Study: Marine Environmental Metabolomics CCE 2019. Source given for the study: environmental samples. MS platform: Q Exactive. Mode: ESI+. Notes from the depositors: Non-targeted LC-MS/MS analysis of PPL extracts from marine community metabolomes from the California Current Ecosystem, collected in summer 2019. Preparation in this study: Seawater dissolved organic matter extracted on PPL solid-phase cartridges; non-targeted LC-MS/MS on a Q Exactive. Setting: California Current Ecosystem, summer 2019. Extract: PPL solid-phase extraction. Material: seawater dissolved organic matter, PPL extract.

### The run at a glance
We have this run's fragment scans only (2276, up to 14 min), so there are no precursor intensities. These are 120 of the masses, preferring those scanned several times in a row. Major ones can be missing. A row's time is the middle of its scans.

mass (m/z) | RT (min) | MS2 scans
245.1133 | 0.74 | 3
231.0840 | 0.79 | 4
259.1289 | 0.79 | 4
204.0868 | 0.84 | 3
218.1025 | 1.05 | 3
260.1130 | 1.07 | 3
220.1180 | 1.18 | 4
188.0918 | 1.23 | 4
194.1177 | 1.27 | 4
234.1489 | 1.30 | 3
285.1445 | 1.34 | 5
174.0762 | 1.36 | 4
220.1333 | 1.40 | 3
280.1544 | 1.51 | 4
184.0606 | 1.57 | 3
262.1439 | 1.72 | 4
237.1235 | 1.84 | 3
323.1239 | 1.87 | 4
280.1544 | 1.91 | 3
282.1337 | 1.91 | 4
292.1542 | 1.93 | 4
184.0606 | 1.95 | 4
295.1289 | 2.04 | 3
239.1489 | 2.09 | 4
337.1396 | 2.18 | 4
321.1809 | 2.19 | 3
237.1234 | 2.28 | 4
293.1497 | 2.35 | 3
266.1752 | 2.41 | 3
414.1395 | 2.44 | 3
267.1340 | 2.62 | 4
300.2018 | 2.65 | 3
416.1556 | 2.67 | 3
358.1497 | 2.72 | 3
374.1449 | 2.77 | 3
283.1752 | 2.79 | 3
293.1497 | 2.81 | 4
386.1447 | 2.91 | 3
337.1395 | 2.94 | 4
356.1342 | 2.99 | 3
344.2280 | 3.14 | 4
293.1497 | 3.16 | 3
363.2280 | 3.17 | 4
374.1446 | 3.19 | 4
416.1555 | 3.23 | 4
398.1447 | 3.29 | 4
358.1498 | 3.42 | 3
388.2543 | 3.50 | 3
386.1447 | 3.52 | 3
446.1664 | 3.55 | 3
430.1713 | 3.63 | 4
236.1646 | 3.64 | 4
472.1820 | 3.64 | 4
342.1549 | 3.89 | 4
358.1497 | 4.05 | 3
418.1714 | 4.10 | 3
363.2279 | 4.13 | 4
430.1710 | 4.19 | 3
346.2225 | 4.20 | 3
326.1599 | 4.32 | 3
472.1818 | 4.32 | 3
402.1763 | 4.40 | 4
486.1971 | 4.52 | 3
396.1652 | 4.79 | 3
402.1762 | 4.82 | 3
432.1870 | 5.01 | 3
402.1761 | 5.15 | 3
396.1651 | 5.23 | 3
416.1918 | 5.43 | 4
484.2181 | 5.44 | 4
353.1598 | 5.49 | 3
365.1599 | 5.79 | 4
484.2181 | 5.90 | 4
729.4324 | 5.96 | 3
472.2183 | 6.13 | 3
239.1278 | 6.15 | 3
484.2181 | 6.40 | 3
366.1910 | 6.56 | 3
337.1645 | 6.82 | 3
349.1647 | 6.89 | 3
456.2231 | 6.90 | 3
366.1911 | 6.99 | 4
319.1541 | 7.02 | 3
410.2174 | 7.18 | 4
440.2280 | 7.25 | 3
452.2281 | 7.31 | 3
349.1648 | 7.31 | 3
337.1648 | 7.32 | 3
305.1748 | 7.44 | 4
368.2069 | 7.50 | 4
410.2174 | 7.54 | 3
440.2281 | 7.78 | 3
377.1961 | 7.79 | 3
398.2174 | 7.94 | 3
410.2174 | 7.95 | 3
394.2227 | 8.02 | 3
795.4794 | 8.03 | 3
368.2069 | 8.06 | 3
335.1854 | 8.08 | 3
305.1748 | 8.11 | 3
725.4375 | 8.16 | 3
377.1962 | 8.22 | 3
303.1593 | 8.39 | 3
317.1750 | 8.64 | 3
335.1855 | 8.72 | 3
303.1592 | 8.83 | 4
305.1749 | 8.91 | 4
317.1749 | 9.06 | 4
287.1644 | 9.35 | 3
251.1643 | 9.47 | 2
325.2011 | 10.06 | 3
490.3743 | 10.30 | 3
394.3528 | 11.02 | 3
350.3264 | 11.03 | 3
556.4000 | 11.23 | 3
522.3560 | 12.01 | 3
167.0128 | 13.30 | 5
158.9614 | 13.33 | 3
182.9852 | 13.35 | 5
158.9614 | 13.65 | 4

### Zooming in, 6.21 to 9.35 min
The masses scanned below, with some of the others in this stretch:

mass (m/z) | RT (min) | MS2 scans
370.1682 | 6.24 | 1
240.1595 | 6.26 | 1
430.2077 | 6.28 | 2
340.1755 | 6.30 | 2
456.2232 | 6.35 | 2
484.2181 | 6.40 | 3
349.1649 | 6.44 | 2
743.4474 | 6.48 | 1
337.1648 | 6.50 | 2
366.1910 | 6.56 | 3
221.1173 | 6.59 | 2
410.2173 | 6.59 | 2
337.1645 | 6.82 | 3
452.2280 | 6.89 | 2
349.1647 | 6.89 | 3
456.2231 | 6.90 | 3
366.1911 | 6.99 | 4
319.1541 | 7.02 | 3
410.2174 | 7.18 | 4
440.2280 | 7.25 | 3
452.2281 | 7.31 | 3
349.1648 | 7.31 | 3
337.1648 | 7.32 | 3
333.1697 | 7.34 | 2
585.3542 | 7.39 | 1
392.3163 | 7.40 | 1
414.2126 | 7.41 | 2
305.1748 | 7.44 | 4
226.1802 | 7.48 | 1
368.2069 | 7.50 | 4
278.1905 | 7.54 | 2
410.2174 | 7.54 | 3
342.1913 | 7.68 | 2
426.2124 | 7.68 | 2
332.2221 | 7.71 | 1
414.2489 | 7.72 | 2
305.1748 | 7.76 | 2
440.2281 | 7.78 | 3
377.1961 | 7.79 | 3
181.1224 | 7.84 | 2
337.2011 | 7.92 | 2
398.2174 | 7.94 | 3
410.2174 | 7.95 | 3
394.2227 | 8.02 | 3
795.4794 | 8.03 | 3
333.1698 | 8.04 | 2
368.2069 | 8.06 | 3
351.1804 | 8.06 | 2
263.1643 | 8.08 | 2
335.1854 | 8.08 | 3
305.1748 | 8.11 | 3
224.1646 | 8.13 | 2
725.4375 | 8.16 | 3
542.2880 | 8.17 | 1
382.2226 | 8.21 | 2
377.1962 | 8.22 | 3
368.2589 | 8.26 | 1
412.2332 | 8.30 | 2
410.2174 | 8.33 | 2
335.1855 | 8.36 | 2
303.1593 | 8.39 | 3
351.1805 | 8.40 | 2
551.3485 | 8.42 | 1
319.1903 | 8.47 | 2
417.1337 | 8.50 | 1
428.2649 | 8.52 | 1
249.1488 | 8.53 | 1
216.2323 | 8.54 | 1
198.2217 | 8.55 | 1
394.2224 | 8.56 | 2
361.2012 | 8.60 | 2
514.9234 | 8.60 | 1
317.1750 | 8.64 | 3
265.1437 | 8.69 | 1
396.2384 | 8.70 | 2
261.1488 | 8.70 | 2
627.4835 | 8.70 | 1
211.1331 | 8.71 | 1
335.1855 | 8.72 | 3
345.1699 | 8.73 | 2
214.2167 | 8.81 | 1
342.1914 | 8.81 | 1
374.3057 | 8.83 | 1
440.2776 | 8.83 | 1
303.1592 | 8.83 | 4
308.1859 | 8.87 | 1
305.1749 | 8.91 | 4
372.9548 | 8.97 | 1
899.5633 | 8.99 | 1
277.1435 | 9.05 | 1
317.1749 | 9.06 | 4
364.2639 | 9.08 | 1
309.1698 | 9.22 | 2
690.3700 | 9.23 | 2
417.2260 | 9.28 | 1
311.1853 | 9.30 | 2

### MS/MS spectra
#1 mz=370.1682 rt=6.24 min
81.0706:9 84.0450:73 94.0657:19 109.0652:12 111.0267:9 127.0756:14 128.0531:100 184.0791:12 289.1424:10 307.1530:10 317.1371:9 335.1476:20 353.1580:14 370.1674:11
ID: Likely formula C18H27NO5S ([M+H]+, ion C18H28NO5S+). This scan alone may not settle the call.
Peaks:
- m/z 370.1674 C18H28NO5S+ precursor
- m/z 184.0791 C9H14NOS+
- m/z 128.0531 C6H10NS+
- m/z 127.0756 C7H11O2+
- m/z 111.0267 C6H7S+
- m/z 109.0652 C7H9O+
- m/z 94.0657 C6H8N+
- m/z 84.0450 C4H6NO+
- m/z 81.0706 C6H9+

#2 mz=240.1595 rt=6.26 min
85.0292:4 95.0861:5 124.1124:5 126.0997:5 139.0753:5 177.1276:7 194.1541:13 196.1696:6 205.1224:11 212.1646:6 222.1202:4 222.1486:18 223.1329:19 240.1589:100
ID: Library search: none. Formula: undetermined. Mass differences fit NH3 to 223.1329, H2O + NH3 to 205.1224, CO2 to 196.1696, CH2O2 to 194.1541. Low-mass fragments fit 124.1124 C8H14N+, 95.0861 C7H11+, 85.0292 C4H5O2+.

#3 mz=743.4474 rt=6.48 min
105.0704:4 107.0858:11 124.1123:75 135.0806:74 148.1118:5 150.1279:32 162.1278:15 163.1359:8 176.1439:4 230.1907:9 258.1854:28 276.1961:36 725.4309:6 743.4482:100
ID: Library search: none. Ranked ion formulas (unconfirmed): C41H63N2O10+ 0.13. Low-mass fragments fit 162.1278 C11H16N+, 150.1279 C10H16N+, 135.0806 C9H11O+, 124.1123 C8H14N+, 107.0858 C8H11+, 105.0704 C8H9+.

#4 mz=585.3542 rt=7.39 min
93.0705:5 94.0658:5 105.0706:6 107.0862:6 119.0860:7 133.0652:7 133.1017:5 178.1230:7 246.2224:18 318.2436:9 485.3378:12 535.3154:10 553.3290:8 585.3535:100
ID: Likely formula C33H48N2O7 ([M+H]+, ion C33H49N2O7+).
Peaks:
- m/z 585.3535 C33H49N2O7+ precursor
- m/z 553.3290 C32H45N2O6+
- m/z 485.3378 C29H45N2O4+
- m/z 318.2436 C20H32NO2+
- m/z 246.2224 C17H28N+
- m/z 178.1230 C11H16NO+
- m/z 133.1017 C10H13+
- m/z 133.0652 C9H9O+
- m/z 119.0860 C9H11+
- m/z 107.0862 C8H11+
- m/z 105.0706 C8H9+
- m/z 94.0658 C6H8N+
- m/z 93.0705 C7H9+

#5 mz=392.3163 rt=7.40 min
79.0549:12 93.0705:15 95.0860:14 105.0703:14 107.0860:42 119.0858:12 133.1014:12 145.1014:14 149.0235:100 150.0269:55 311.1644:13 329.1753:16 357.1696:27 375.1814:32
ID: Tentative composition C24H42NO3+.
Peaks:
- m/z 149.0235 C8H5O3+
- m/z 133.1014 C10H13+
- m/z 119.0858 C9H11+
- m/z 107.0860 C8H11+
- m/z 105.0703 C8H9+
- m/z 95.0860 C7H11+
- m/z 93.0705 C7H9+
- m/z 79.0549 C6H7+

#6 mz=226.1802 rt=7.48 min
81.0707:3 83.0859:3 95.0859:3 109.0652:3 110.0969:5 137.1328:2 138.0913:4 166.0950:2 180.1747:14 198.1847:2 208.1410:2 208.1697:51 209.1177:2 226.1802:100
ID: Likely formula C13H23NO2 ([M+H]+, ion C13H24NO2+).
Peaks:
- m/z 226.1802 C13H24NO2+ precursor
- m/z 208.1697 C13H22NO+
- m/z 180.1747 C12H22N+
- m/z 138.0913 C8H12NO+
- m/z 110.0969 C7H12N+
- m/z 109.0652 C7H9O+
- m/z 95.0859 C7H11+
- m/z 83.0859 C6H11+
- m/z 81.0707 C6H9+

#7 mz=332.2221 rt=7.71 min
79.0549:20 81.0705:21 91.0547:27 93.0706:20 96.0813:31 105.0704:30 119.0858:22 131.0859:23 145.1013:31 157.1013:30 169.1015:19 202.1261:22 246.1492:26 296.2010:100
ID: Ion formula C20H30NO3+; adduct and structure open.
Peaks:
- m/z 246.1492 C15H20NO2+
- m/z 169.1015 C13H13+
- m/z 157.1013 C12H13+
- m/z 131.0859 C10H11+
- m/z 119.0858 C9H11+
- m/z 105.0704 C8H9+
- m/z 96.0813 C6H10N+
- m/z 93.0706 C7H9+
- m/z 91.0547 C7H7+
- m/z 81.0705 C6H9+
- m/z 79.0549 C6H7+

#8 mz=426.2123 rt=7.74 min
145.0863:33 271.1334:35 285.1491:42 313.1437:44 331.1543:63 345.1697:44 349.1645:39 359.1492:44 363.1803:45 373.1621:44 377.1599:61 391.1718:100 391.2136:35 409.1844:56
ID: Likely formula C21H28O8 ([M+NH4]+, ion C21H32NO8+).
Peaks:
- m/z 377.1599 C20H25O7+
- m/z 359.1492 C20H23O6+
- m/z 331.1543 C19H23O5+
- m/z 313.1437 C19H21O4+
- m/z 285.1491 C18H21O3+

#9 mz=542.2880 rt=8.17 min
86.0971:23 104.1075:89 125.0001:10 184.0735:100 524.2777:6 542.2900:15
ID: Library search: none. Ranked ion formulas (unconfirmed): C27H45NO8P+ 0.85. Assuming C27H45NO8P+: assigned ions: 524.2777 C27H43NO7P+, 184.0735 C5H15NO4P+, 125.0001 C2H6O4P+, 104.1075 C5H14NO+, 86.0971 C5H12N+.

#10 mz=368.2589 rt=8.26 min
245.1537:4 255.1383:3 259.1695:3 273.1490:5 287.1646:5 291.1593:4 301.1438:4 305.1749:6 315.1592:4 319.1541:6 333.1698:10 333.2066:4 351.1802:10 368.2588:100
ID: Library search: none. Formula: undetermined.

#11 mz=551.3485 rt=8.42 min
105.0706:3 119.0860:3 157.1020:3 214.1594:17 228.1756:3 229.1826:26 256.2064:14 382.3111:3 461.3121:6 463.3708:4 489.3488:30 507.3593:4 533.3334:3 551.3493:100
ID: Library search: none. Formula: undetermined. Mass differences fit CO2 to 507.3593. Low-mass fragments fit 157.1020 C12H13+, 119.0860 C9H11+, 105.0706 C8H9+.

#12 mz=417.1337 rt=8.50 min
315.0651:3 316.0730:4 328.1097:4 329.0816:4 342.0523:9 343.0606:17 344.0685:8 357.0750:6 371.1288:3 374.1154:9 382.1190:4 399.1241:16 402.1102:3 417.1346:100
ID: Likely formula C25H20O6 ([M+H]+, ion C25H21O6+).
Peaks:
- m/z 417.1346 C25H21O6+ precursor
- m/z 402.1102 C24H18O6+•
- m/z 399.1241 C25H19O5+
- m/z 374.1154 C23H18O5+•
- m/z 371.1288 C24H19O4+
- m/z 344.0685 C21H12O5+•
- m/z 343.0606 C21H11O5+
- m/z 329.0816 C21H13O4+
- m/z 328.1097 C22H16O3+•

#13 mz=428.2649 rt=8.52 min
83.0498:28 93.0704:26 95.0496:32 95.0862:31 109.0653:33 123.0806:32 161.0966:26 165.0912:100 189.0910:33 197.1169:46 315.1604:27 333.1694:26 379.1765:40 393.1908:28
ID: Ion formula C22H38NO7+; adduct and structure open.
Peaks:
- m/z 315.1604 C19H23O4+
- m/z 189.0910 C12H13O2+
- m/z 165.0912 C10H13O2+
- m/z 161.0966 C11H13O+
- m/z 123.0806 C8H11O+
- m/z 109.0653 C7H9O+
- m/z 95.0862 C7H11+
- m/z 95.0496 C6H7O+
- m/z 93.0704 C7H9+
- m/z 83.0498 C5H7O+

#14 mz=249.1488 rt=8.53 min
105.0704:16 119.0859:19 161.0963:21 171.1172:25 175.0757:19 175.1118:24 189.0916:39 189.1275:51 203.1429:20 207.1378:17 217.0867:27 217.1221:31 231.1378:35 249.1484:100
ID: Ion formula C15H21O3+; adduct and structure open.
Peaks:
- m/z 249.1484 C15H21O3+ precursor
- m/z 189.1275 C13H17O+
- m/z 189.0916 C12H13O2+
- m/z 175.1118 C12H15O+
- m/z 175.0757 C11H11O2+
- m/z 171.1172 C13H15+
- m/z 161.0963 C11H13O+
- m/z 119.0859 C9H11+
- m/z 105.0704 C8H9+

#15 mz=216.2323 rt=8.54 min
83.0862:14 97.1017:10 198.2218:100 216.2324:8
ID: A weak lead: SPB 13:0;O, C13H29NO, [M+H]+.
Peaks:
- m/z 216.2324 C13H30NO+ precursor
- m/z 198.2218 C13H28N+
- m/z 97.1017 C7H13+
- m/z 83.0862 C6H11+

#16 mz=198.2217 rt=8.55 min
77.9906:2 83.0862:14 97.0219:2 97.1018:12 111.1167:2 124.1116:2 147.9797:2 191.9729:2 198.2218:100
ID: Comes out with scan 15, and the two masses fit one molecule, C13H29NO, as [M+H]+ there and [M+H-H2O]+ here. That would make the ion C13H28N+.
Peaks:
- m/z 198.2218 C13H28N+ precursor
- m/z 111.1167 C8H15+
- m/z 97.1018 C7H13+
- m/z 83.0862 C6H11+

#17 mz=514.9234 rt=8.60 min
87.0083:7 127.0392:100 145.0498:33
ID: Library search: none. Formula: undetermined. Low-mass fragments fit 127.0392 C6H7O3+, 87.0083 C3H3O3+.

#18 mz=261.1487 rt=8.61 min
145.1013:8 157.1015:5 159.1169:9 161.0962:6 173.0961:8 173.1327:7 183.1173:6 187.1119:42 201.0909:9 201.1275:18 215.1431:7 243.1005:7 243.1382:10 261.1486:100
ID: Ion formula C16H21O3+; adduct and structure open.
Peaks:
- m/z 261.1486 C16H21O3+ precursor
- m/z 243.1382 C16H19O2+
- m/z 215.1431 C15H19O+
- m/z 201.1275 C14H17O+
- m/z 201.0909 C13H13O2+
- m/z 187.1119 C13H15O+
- m/z 183.1173 C14H15+
- m/z 173.1327 C13H17+
- m/z 173.0961 C12H13O+
- m/z 161.0962 C11H13O+
- m/z 159.1169 C12H15+
- m/z 157.1015 C12H13+

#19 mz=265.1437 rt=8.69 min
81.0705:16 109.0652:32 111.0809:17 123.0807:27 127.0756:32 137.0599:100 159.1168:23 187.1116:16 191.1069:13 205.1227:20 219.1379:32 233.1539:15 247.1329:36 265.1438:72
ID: Ion formula C15H21O4+; adduct and structure open.
Peaks:
- m/z 265.1438 C15H21O4+ precursor
- m/z 219.1379 C14H19O2+
- m/z 205.1227 C13H17O2+
- m/z 191.1069 C12H15O2+
- m/z 187.1116 C13H15O+
- m/z 159.1168 C12H15+
- m/z 137.0599 C8H9O2+
- m/z 127.0756 C7H11O2+
- m/z 123.0807 C8H11O+
- m/z 111.0809 C7H11O+
- m/z 109.0652 C7H9O+
- m/z 81.0705 C6H9+

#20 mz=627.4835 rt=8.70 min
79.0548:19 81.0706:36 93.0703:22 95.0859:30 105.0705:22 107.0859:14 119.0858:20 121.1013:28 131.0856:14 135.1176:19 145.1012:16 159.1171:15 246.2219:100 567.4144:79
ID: Tentative composition C36H67O8+. This spectrum alone may not be enough to confirm it.
Peaks:
- m/z 159.1171 C12H15+
- m/z 135.1176 C10H15+
- m/z 131.0856 C10H11+
- m/z 121.1013 C9H13+
- m/z 119.0858 C9H11+
- m/z 107.0859 C8H11+
- m/z 105.0705 C8H9+
- m/z 95.0859 C7H11+
- m/z 93.0703 C7H9+
- m/z 81.0706 C6H9+
- m/z 79.0548 C6H7+

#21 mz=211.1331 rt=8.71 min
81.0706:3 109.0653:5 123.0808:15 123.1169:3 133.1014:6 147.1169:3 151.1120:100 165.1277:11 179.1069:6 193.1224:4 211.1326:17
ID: Ion formula C12H19O3+; adduct and structure open.
Peaks:
- m/z 211.1326 C12H19O3+ precursor
- m/z 193.1224 C12H17O2+
- m/z 179.1069 C11H15O2+
- m/z 165.1277 C11H17O+
- m/z 151.1120 C10H15O+
- m/z 133.1014 C10H13+
- m/z 123.0808 C8H11O+
- m/z 109.0653 C7H9O+

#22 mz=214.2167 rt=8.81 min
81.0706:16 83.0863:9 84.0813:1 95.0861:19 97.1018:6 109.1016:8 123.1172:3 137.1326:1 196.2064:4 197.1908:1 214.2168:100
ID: Likely formula C13H27NO ([M+H]+, ion C13H28NO+).
Structure candidates for C13H27NO [M+H]+, most likely first:
- 2-aminotridec-4-en-1-ol, CCCCCCCCC=CCC(N)CO 0.23
- 13-aminotridecan-2-one, CC(=O)CCCCCCCCCCCN 0.13
- 11-(oxiran-2-yl)undecan-1-amine, NCCCCCCCCCCCC1CO1 0.08
- something else 0.56
Peaks:
- m/z 214.2168 C13H28NO+ precursor
- m/z 197.1908 C13H25O+
- m/z 196.2064 C13H26N+
- m/z 137.1326 C10H17+
- m/z 109.1016 C8H13+
- m/z 97.1018 C7H13+
- m/z 95.0861 C7H11+
- m/z 83.0863 C6H11+
- m/z 81.0706 C6H9+

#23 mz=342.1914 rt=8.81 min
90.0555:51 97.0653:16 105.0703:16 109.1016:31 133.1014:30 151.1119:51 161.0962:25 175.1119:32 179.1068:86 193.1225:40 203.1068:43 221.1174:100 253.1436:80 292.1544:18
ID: Ion formula C17H28NO6+; adduct and structure open.
Peaks:
- m/z 253.1436 C14H21O4+
- m/z 221.1174 C13H17O3+
- m/z 193.1225 C12H17O2+
- m/z 179.1068 C11H15O2+
- m/z 175.1119 C12H15O+
- m/z 161.0962 C11H13O+
- m/z 151.1119 C10H15O+
- m/z 133.1014 C10H13+
- m/z 109.1016 C8H13+
- m/z 105.0703 C8H9+
- m/z 97.0653 C6H9O+
- m/z 90.0555 C3H8NO2+

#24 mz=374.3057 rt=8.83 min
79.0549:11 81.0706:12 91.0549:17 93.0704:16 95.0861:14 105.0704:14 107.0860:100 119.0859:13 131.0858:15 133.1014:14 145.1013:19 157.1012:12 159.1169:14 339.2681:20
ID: Ion formula C24H40NO2+; adduct and structure open.
Peaks:
- m/z 159.1169 C12H15+
- m/z 157.1012 C12H13+
- m/z 133.1014 C10H13+
- m/z 131.0858 C10H11+
- m/z 119.0859 C9H11+
- m/z 107.0860 C8H11+
- m/z 105.0704 C8H9+
- m/z 95.0861 C7H11+
- m/z 93.0704 C7H9+
- m/z 91.0549 C7H7+
- m/z 81.0706 C6H9+
- m/z 79.0549 C6H7+

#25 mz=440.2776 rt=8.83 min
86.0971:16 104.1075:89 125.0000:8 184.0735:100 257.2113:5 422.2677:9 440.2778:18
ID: lysophosphatidylcholine; LPC 12:0; C20H42NO7P; [M+H]+.
Peaks:
- m/z 440.2778 C20H43NO7P+ precursor
- m/z 422.2677 C20H41NO6P+
- m/z 257.2113 C15H29O3+
- m/z 184.0735 C5H15NO4P+
- m/z 125.0000 C2H6O4P+
- m/z 104.1075 C5H14NO+
- m/z 86.0971 C5H12N+

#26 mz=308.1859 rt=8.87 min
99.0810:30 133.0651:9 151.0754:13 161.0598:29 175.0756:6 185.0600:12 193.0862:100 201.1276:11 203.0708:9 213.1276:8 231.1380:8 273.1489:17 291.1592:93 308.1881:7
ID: Likely formula C17H22O4 ([M+NH4]+, ion C17H26NO4+).
Peaks:
- m/z 308.1881 C17H26NO4+ precursor
- m/z 291.1592 C17H23O4+
- m/z 273.1489 C17H21O3+
- m/z 231.1380 C15H19O2+
- m/z 213.1276 C15H17O+
- m/z 201.1276 C14H17O+
- m/z 193.0862 C11H13O3+
- m/z 175.0756 C11H11O2+
- m/z 161.0598 C10H9O2+
- m/z 151.0754 C9H11O2+
- m/z 133.0651 C9H9O+
- m/z 99.0810 C6H11O+

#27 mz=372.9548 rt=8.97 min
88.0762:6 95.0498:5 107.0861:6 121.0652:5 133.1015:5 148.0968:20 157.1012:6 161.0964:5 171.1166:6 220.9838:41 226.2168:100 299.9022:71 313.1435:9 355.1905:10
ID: Ion formula C13H15Br2N2O+; adduct and structure open. This scan alone may not settle the call.

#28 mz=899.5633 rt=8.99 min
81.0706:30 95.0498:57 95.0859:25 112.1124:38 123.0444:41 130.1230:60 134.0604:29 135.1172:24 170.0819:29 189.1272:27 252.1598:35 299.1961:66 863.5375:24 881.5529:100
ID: Tentative composition C50H79N2O12+.
Peaks:
- m/z 881.5529 C50H77N2O11+
- m/z 252.1598 C14H22NO3+
- m/z 189.1272 C13H17O+
- m/z 170.0819 C8H12NO3+
- m/z 135.1172 C10H15+
- m/z 134.0604 C8H8NO+
- m/z 130.1230 C7H16NO+
- m/z 123.0444 C7H7O2+
- m/z 112.1124 C7H14N+
- m/z 95.0859 C7H11+
- m/z 95.0498 C6H7O+
- m/z 81.0706 C6H9+

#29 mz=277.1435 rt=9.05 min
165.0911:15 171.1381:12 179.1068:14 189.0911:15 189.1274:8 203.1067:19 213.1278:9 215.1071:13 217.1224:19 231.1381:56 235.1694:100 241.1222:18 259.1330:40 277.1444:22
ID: Ion formula C16H21O4+; adduct and structure open.
Peaks:
- m/z 277.1444 C16H21O4+ precursor
- m/z 259.1330 C16H19O3+
- m/z 231.1381 C15H19O2+
- m/z 217.1224 C14H17O2+
- m/z 215.1071 C14H15O2+
- m/z 213.1278 C15H17O+
- m/z 203.1067 C13H15O2+
- m/z 189.1274 C13H17O+
- m/z 189.0911 C12H13O2+
- m/z 179.1068 C11H15O2+
- m/z 165.0911 C10H13O2+

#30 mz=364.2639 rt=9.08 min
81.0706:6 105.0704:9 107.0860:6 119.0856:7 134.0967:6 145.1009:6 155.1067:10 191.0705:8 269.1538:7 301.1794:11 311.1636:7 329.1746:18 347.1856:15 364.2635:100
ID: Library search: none. Formula: undetermined. Low-mass fragments fit 134.0967 C9H12N+, 119.0856 C9H11+, 107.0860 C8H11+, 105.0704 C8H9+, 81.0706 C6H9+.

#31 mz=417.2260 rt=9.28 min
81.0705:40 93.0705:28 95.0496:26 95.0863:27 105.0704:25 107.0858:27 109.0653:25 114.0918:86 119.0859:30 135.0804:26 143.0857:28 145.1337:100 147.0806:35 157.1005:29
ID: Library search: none. Formula: undetermined. Low-mass fragments fit 143.0857 C11H11+, 119.0859 C9H11+, 114.0918 C6H12NO+, 109.0653 C7H9O+, 107.0858 C8H11+, 105.0704 C8H9+, 95.0863 C7H11+, 95.0496 C6H7O+, 93.0705 C7H9+, 81.0705 C6H9+.

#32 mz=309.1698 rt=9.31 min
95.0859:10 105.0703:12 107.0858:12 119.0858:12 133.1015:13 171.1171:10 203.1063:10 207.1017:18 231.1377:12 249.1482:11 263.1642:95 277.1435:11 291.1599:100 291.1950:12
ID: Likely formula C17H24O5 ([M+H]+, ion C17H25O5+).
Peaks:
- m/z 291.1599 C17H23O4+
- m/z 207.1017 C12H15O3+
- m/z 171.1171 C13H15+
- m/z 133.1015 C10H13+
- m/z 119.0858 C9H11+
- m/z 107.0858 C8H11+
- m/z 105.0703 C8H9+
- m/z 95.0859 C7H11+

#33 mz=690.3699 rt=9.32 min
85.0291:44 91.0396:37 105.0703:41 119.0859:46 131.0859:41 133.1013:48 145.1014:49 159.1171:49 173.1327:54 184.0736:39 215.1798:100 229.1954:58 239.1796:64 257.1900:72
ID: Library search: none. Formula: undetermined. Low-mass fragments fit 173.1327 C13H17+, 159.1171 C12H15+, 133.1013 C10H13+, 131.0859 C10H11+, 119.0859 C9H11+, 105.0703 C8H9+, 91.0396 C3H7O3+, 85.0291 C4H5O2+.

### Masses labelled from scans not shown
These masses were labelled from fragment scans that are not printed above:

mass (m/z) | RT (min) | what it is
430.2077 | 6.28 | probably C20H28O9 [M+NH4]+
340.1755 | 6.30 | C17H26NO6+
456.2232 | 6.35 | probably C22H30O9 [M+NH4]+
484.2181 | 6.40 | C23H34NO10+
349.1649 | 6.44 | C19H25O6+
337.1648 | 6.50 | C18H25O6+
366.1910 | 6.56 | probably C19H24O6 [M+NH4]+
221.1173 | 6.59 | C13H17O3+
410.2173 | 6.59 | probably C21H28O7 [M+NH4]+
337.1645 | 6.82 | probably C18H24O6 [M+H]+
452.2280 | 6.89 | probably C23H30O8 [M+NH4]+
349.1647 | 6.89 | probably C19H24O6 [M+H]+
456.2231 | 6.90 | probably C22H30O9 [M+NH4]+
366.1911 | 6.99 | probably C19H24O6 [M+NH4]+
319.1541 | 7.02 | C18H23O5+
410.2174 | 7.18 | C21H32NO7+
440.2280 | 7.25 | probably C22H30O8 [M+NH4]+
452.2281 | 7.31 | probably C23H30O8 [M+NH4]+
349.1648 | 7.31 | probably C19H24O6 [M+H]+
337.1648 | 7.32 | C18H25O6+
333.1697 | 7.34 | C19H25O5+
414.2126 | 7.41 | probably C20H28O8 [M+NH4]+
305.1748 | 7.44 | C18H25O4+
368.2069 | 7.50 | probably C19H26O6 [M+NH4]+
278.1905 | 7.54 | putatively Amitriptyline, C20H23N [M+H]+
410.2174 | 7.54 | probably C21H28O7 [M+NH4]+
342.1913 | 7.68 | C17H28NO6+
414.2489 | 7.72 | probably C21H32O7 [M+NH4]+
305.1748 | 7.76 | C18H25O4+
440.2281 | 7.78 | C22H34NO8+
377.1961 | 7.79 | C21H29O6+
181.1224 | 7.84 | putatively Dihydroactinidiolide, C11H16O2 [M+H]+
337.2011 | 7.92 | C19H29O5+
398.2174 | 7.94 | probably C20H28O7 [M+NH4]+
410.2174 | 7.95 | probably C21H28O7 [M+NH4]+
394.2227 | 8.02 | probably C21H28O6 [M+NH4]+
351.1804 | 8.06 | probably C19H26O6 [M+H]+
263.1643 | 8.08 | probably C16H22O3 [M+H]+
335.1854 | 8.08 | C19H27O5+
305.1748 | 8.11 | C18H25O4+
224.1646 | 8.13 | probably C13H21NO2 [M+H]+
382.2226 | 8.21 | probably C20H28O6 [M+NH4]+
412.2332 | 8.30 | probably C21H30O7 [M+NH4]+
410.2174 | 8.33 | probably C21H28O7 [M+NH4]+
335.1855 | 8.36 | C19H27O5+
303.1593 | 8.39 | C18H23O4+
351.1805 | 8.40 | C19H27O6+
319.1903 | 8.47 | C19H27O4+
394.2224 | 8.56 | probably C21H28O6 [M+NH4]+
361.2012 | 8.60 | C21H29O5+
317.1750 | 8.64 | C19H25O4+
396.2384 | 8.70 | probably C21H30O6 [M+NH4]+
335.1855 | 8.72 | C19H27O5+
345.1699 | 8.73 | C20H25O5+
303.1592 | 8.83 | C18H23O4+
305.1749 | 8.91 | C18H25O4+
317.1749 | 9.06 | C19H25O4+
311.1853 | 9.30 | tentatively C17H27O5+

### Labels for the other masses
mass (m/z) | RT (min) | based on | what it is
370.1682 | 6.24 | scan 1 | probably C18H27NO5S [M+H]+
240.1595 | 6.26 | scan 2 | unknown
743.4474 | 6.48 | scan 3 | unknown
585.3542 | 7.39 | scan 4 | probably C33H48N2O7 [M+H]+
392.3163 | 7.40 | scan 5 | tentatively C24H42NO3+
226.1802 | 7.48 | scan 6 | probably C13H23NO2 [M+H]+
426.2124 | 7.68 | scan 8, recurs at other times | probably C21H28O8 [M+NH4]+ (perhaps background, or a peak's tail)
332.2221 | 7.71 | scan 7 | C20H30NO3+
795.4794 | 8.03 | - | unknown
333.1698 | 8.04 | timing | probably [M+H-H2O]+ of the molecule that gives 351.1804 (C19H26O6)
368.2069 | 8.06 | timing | probably [M+NH4]+ of the molecule that gives 351.1804 (C19H26O6)
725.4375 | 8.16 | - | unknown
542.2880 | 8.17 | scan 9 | unknown
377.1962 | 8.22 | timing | probably [M+H-H2O]+ of the molecule that gives 412.2332 (C21H30O7)
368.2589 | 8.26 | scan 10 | unknown
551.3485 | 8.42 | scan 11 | unknown
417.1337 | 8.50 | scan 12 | probably C25H20O6 [M+H]+
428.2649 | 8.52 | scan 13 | C22H38NO7+
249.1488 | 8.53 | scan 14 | C15H21O3+
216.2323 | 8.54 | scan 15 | tentatively SPB 13:0;O, C13H29NO [M+H]+
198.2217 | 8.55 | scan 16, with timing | probably [M+H-H2O]+ of the molecule that gives 216.2323 (tentatively SPB 13:0;O)
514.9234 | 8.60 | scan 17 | unknown
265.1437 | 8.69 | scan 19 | C15H21O4+
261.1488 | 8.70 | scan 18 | C16H21O3+
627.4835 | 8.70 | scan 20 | tentatively C36H67O8+
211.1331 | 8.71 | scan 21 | C12H19O3+
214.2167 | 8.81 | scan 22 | probably C13H27NO [M+H]+
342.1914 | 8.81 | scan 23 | C17H28NO6+
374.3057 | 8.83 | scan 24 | C24H40NO2+
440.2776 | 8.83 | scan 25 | LPC 12:0, C20H42NO7P [M+H]+
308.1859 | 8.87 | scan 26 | probably C17H22O4 [M+NH4]+
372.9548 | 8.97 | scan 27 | probably C13H15Br2N2O+
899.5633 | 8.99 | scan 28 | tentatively C50H79N2O12+
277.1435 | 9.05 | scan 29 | C16H21O4+
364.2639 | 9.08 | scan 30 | unknown
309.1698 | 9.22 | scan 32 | probably C17H24O5 [M+H]+
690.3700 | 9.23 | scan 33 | unknown
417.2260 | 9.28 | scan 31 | unknown

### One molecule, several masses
- At 8.06 min, 3 masses probably come from one molecule, C19H26O6: 351.1804 [M+H]+, 368.2069 [M+NH4]+ and 333.1698 [M+H-H2O]+.
- At 8.30 min, 2 masses probably come from one molecule, C21H30O7: 412.2332 [M+NH4]+ and 377.1962 [M+H-H2O]+.
- At 8.54 min, 2 masses probably come from one molecule, tentatively SPB 13:0;O (C13H29NO): 216.2323 [M+H]+ and 198.2217 [M+H-H2O]+.